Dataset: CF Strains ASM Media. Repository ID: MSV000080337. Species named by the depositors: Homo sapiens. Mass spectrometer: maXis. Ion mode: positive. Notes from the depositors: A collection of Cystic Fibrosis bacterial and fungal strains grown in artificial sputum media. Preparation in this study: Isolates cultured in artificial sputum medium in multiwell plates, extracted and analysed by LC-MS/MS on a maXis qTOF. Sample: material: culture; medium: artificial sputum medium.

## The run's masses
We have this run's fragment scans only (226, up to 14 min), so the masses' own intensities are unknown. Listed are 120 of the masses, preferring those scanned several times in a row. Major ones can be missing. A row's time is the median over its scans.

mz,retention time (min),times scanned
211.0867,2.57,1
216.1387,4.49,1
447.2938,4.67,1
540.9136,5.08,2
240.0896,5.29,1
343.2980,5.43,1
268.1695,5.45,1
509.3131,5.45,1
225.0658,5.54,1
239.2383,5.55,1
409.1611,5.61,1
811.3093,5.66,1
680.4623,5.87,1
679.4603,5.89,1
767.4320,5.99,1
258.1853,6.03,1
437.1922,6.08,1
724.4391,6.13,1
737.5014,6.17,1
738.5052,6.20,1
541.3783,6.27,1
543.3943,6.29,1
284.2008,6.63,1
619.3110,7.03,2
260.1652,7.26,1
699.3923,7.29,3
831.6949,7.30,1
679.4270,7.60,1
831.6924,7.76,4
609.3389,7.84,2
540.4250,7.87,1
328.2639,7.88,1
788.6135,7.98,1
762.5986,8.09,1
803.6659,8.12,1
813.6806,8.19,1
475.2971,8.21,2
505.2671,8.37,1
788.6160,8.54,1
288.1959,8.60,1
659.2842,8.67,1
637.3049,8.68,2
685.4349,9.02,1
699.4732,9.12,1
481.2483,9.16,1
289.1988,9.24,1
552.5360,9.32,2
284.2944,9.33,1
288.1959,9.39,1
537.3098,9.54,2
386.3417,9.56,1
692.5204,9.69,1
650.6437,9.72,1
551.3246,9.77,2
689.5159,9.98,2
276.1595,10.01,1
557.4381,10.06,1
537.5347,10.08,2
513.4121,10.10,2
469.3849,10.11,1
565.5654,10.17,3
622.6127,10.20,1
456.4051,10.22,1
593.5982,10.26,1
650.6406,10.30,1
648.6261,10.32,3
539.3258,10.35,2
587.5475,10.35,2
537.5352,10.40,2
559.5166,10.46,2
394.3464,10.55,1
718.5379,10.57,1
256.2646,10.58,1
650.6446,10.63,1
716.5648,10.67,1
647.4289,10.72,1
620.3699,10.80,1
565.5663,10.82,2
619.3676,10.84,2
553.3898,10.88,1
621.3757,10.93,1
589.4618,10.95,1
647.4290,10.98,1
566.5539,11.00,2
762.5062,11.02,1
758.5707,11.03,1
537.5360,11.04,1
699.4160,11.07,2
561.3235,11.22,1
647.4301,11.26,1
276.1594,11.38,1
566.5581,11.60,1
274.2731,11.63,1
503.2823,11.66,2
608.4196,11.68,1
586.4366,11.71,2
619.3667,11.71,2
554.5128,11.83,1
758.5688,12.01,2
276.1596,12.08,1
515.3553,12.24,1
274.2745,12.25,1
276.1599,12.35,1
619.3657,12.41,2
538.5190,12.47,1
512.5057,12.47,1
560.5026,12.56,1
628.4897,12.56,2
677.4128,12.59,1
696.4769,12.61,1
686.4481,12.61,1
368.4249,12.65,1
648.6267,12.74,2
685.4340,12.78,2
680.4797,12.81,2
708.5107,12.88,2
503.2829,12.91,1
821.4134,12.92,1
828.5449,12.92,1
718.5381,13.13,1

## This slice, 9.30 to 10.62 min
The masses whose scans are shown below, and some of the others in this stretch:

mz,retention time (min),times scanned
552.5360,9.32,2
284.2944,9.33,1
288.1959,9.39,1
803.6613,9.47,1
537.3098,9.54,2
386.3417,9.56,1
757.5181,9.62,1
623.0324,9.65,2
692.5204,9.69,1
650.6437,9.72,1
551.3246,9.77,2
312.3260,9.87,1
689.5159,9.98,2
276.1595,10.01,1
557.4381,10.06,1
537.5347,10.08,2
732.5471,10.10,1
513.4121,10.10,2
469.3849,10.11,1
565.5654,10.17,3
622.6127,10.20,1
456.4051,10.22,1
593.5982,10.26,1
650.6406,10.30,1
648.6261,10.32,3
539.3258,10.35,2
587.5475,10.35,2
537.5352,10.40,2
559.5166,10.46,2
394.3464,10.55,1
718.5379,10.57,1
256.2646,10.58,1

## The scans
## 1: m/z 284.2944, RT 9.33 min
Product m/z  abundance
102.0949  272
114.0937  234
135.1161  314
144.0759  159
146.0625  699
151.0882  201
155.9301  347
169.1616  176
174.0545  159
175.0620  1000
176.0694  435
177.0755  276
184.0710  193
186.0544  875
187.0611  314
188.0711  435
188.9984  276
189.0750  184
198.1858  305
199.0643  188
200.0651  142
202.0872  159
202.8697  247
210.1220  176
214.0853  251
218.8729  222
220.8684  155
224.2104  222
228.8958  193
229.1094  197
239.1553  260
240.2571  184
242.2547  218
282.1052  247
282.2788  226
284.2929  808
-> Best ion formula, uncertain: C18H38NO+. Much of the strong signal is not assigned to this ion.

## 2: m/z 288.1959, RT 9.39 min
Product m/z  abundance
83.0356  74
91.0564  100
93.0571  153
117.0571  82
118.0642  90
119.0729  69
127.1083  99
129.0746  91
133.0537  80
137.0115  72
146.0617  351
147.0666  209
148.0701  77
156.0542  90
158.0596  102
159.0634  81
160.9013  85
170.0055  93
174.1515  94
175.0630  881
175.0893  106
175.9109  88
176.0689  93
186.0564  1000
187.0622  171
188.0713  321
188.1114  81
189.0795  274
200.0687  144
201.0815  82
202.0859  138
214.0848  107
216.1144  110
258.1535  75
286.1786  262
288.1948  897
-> Ion formula C18H26NO2+; adduct and structure open.

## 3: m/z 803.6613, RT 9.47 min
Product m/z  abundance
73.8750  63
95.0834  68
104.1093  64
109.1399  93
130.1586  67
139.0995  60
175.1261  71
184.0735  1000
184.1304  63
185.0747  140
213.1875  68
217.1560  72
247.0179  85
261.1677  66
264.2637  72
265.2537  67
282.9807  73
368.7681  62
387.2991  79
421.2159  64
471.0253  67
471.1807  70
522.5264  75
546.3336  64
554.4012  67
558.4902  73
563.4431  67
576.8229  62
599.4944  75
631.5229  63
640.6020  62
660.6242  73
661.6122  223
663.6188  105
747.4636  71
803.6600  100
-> Likely the lipid SM 40:0;O4 (C45H93N2O8P, [M+H-H2O]+).
Peak assignments: 803.6600 precursor | 640.6020 C43H78NO2+ | 563.4431 C31H64O6P+ | 522.5264 C34H68NO2+ | 265.2537 C18H33O+ | 217.1560 C10H21N2O3+ | 184.0735 C5H15NO4P+ | 130.1586 C8H20N+

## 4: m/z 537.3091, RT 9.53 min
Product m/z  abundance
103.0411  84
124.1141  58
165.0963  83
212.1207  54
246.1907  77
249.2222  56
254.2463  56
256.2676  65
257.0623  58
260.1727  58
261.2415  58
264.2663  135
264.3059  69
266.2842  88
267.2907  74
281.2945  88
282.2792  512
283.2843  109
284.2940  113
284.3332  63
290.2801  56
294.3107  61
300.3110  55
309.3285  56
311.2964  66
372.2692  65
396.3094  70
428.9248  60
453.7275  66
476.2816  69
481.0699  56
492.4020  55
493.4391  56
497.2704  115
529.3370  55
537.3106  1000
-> Best ion formula, uncertain: C31H47NaO4P+. Another ion of the same compound would help confirm this.

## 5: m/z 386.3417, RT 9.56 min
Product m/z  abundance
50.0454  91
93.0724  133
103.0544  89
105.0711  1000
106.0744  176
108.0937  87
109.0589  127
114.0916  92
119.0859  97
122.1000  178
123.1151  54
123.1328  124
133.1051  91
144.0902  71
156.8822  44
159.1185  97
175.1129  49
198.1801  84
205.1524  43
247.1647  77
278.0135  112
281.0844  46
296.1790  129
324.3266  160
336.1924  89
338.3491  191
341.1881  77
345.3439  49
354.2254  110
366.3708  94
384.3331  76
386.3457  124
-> Ion formula C26H44NO+; adduct and structure open.

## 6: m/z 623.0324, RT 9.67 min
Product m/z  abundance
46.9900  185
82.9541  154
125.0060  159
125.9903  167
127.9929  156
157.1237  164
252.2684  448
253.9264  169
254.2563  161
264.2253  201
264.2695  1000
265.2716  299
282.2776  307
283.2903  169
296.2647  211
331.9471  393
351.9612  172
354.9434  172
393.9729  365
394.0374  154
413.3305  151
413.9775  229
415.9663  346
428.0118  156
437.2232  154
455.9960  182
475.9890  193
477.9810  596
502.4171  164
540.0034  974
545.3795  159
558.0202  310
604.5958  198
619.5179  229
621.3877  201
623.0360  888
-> Small ions: 157.1237 C9H17O2+.

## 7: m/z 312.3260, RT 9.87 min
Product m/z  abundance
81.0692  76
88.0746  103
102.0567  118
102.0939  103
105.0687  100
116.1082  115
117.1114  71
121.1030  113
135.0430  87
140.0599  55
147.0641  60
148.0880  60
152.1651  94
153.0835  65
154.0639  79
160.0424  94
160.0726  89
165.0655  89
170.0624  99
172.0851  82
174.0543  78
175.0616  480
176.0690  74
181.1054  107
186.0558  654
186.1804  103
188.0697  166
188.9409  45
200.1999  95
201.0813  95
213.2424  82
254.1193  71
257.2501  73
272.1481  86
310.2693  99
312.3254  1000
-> Best ion formula, uncertain: C20H42NO+. A better scan would help confirm this. Much of the strong signal is not assigned to this ion.

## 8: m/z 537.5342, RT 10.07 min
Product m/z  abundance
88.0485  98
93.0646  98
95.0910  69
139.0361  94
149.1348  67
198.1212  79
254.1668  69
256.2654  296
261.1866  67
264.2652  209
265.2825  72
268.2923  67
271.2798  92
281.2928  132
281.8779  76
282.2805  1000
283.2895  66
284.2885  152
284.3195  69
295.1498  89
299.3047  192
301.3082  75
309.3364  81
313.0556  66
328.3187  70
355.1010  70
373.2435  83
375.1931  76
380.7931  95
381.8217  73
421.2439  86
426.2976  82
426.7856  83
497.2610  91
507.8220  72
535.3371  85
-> Best ion formula, uncertain: C34H69N2O2+. A better scan would help confirm this.
Structure candidates for C34H68N2O2 [M+H]+, most likely first: N-[2-(hexadecanoylamino)ethyl]hexadecanamide, CCCCCCCCCCCCCCCC(=O)NCCNC(=O)CCCCCCCCCCCCCCC: 28% | 2-hexyl-N-[2-(2-hexyldecanoylamino)ethyl]decanamide, CCCCCCCCC(CCCCCC)C(=O)NCCNC(=O)C(CCCCCC)CCCCCCCC: 4% | not listed: 68%
Peak assignments: 328.3187 C20H42NO2+ | 301.3082 C19H41O2+ | 299.3047 C18H39N2O+ | 282.2805 C18H36NO+ | 281.2928 C18H37N2+ | 256.2654 C16H34NO+ | 93.0646 C2H9N2O2+

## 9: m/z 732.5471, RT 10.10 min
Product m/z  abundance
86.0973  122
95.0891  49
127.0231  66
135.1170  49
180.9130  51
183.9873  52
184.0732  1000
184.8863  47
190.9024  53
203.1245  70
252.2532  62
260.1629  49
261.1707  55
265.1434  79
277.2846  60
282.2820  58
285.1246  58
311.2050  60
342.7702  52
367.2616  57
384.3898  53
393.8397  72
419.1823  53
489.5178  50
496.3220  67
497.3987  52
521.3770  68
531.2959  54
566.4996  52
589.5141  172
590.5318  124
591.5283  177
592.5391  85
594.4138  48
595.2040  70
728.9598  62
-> Ion formula C40H79NO8P+; adduct and structure open. Class: Glycerophospholipids. A better scan would help confirm this.
Peak assignments: 594.4138 C30H61NO8P+ (loss of C10H18) | 592.5391 C34H75NO4P+ (loss of C6H4O4) | 497.3987 C26H58O6P+ | 285.1246 C14H22O4P+ | 265.1434 C15H21O4+ | 261.1707 C13H25O5+ | 260.1629 C16H22NO2+ | 184.0732 C5H15NO4P+ | 135.1170 C10H15+ | 86.0973 C5H12N+

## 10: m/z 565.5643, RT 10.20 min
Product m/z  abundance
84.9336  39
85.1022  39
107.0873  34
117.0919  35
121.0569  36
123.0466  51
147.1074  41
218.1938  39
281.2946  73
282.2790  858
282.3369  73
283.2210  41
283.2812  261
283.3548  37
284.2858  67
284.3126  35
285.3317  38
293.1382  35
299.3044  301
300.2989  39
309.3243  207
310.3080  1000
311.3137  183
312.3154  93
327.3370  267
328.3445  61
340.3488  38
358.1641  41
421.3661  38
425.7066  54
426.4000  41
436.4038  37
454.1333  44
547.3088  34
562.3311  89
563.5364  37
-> [M+H]+ of C36H72N2O2; probably N-[2-(hexadecanoylamino)ethyl]octadecanamide, CCCCCCCCCCCCCCCCCC(=O)NCCNC(=O)CCCCCCCCCCCCCCC or a near isomer.
Peak assignments: 327.3370 C20H43N2O+ | 310.3080 C20H40NO+ | 309.3243 C20H41N2+ | 299.3044 C18H39N2O+ | 282.2790 C18H36NO+ | 281.2946 C18H37N2+

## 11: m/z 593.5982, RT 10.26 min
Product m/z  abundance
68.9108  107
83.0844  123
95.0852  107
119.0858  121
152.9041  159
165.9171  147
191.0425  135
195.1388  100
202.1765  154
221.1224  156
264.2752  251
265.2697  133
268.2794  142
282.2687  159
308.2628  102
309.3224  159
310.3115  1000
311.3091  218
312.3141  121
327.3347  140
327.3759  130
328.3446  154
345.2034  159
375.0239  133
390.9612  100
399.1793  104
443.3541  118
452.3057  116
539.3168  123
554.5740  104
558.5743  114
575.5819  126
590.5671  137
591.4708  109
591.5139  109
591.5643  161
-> Best ion formula, uncertain: C38H77N2O2+. Much of the strong signal is not assigned to this ion.

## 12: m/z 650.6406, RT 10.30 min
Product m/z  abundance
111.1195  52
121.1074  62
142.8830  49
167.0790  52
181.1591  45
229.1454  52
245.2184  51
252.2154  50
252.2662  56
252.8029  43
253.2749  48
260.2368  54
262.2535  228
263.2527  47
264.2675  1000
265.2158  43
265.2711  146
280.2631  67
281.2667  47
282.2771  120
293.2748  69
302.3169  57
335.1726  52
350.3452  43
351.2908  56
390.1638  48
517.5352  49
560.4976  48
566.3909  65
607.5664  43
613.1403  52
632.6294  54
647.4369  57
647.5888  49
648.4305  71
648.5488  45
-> Likely the lipid Cer 42:1;O2 (C42H83NO3, [M+H]+).
Peak assignments: 632.6294 C42H82NO2+ (loss of H2O) | 517.5352 C36H69O+ (loss of C6H15NO2) | 351.2908 C22H39O3+ | 282.2771 C18H36NO+ | 280.2631 C18H34NO+ | 265.2158 C17H29O2+ | 264.2675 C18H34N+ | 262.2535 C18H32N+ | 260.2368 C18H30N+ | 181.1591 C12H21O+

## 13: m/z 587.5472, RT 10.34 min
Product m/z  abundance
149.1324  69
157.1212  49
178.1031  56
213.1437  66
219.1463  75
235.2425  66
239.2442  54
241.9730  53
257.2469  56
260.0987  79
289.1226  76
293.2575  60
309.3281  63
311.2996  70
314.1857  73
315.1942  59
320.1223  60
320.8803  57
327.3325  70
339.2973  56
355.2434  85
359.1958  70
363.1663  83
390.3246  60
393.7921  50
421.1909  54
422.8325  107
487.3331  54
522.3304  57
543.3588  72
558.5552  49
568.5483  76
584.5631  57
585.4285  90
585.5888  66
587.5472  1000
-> Ion formula C36H72N2NaO2+; adduct and structure open. Another ion of the same compound would help confirm this.

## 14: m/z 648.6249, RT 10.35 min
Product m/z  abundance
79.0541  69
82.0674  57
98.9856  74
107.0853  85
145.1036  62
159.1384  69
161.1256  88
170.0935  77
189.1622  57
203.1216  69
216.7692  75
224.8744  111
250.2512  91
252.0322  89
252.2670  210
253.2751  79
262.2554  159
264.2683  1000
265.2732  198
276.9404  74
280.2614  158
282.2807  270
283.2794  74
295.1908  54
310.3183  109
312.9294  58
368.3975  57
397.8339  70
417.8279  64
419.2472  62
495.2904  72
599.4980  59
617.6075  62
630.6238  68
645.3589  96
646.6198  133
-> Likely the lipid Cer 42:2;O2 (C42H81NO3, [M+H]+).
Peak assignments: 630.6238 C42H80NO2+ (loss of H2O) | 282.2807 C18H36NO+ | 280.2614 C18H34NO+ | 264.2683 C18H34N+ | 252.2670 C17H34N+ | 250.2512 C17H32N+ | 189.1622 C14H21+ | 159.1384 C9H19O2+ | 107.0853 C8H11+ | 79.0541 C6H7+

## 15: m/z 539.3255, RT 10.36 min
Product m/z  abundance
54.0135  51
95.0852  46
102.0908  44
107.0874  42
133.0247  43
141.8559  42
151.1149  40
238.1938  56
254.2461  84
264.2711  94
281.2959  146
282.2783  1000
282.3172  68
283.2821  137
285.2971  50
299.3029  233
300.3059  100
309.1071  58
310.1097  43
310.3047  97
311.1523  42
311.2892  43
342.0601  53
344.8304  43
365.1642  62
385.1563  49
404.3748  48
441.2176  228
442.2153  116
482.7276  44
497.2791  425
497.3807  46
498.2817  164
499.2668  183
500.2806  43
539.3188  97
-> Best ion formula, uncertain: C31H49NaO4P+. Another ion of the same compound would help confirm this. Much of the strong signal is not assigned to this ion.

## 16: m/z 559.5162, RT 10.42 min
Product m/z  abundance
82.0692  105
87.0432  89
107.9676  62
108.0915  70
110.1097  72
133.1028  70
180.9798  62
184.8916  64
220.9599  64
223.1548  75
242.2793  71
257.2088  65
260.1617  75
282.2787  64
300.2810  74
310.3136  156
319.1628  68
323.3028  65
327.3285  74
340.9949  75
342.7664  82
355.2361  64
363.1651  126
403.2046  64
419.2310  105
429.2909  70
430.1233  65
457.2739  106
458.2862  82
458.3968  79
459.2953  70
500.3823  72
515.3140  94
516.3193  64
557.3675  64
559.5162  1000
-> Best ion formula, uncertain: C34H68N2NaO2+. Another ion of the same compound would help confirm this.

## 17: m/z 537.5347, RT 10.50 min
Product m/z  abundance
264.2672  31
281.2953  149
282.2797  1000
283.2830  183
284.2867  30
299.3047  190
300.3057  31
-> [M+H]+ of C34H68N2O2; a weak lead is N-[2-(hexadecanoylamino)ethyl]hexadecanamide, CCCCCCCCCCCCCCCC(=O)NCCNC(=O)CCCCCCCCCCCCCCC or something close to it. Class: Fatty Acyls.
Peak assignments: 299.3047 C18H39N2O+ | 282.2797 C18H36NO+ | 281.2953 C18H37N2+

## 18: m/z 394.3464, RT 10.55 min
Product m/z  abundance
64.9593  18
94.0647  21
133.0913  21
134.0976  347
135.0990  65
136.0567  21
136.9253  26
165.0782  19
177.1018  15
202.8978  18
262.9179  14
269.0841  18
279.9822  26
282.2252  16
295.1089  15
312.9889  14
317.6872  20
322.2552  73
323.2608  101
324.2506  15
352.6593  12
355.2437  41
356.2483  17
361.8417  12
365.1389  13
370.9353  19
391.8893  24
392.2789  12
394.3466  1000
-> Likely formula C28H43N ([M+H]+, ion C28H44N+). Class: Benzene and substituted derivatives. A better scan would help confirm this.
Peak assignments: 394.3466 precursor | 322.2552 C23H32N+ (loss of C5H12) | 134.0976 C9H12N+ | 94.0647 C6H8N+

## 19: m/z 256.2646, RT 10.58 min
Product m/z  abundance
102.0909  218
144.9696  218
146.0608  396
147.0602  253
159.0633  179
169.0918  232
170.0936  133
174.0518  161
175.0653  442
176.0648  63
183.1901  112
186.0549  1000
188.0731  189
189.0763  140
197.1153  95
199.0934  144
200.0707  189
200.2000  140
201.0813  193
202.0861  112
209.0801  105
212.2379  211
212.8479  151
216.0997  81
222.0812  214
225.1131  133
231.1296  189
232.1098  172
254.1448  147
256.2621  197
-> Best ion formula, uncertain: C16H34NO+. This spectrum alone may not be enough to confirm it. Much of the strong signal is not assigned to this ion.

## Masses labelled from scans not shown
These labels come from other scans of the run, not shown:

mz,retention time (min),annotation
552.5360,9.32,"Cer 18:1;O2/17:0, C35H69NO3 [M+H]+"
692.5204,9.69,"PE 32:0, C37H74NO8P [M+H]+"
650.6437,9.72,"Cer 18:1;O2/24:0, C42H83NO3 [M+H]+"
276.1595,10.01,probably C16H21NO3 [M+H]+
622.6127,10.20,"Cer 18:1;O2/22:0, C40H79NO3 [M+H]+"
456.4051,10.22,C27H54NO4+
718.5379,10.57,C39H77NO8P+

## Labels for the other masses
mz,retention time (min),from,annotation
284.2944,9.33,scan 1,tentatively C18H38NO+ (the spectrum may be mixed)
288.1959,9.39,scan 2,probably C18H26NO2+
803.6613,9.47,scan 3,"likely SM 40:0;O4, C45H93N2O8P [M+H-H2O]+"
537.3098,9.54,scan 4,tentatively C31H47NaO4P+
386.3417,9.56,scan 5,probably C26H44NO+
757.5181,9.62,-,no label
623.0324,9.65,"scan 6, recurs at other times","no label (perhaps background, or a peak's tail)"
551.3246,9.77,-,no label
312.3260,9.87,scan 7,tentatively C20H42NO+ (the spectrum may be mixed)
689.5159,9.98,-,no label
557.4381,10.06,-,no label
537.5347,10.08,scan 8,tentatively C34H69N2O2+
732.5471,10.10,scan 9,probably C40H79NO8P+
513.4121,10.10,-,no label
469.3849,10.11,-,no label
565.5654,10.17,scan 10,"likely N-[2-(hexadecanoylamino)ethyl]octadecanamide or an isomer, C36H72N2O2 [M+H]+, usually a lab contaminant"
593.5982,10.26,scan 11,tentatively C38H77N2O2+ (the spectrum may be mixed)
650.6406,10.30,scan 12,"likely Cer 42:1;O2, C42H83NO3 [M+H]+"
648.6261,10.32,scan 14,"likely Cer 42:2;O2, C42H81NO3 [M+H]+"
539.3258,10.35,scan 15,tentatively C31H49NaO4P+ (the spectrum may be mixed)
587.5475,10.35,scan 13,probably C36H72N2NaO2+
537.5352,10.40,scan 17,"tentatively N-[2-(hexadecanoylamino)ethyl]hexadecanamide or an isomer, C34H68N2O2 [M+H]+, usually a lab contaminant"
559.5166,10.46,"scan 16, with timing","probably [M+Na]+ of the molecule that gives 537.5352 (tentatively N-[2-(hexadecanoylamino)ethyl]hexadecanamide or an isomer), usually a lab contaminant"
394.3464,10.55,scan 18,probably C28H43N [M+H]+
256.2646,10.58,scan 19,tentatively C16H34NO+ (the spectrum may be mixed)

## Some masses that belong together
- At 10.40 min, 2 masses probably come from one molecule, tentatively N-[2-(hexadecanoylamino)ethyl]hexadecanamide or an isomer (C34H68N2O2), usually a lab contaminant: 537.5352 [M+H]+ and 559.5166 [M+Na]+.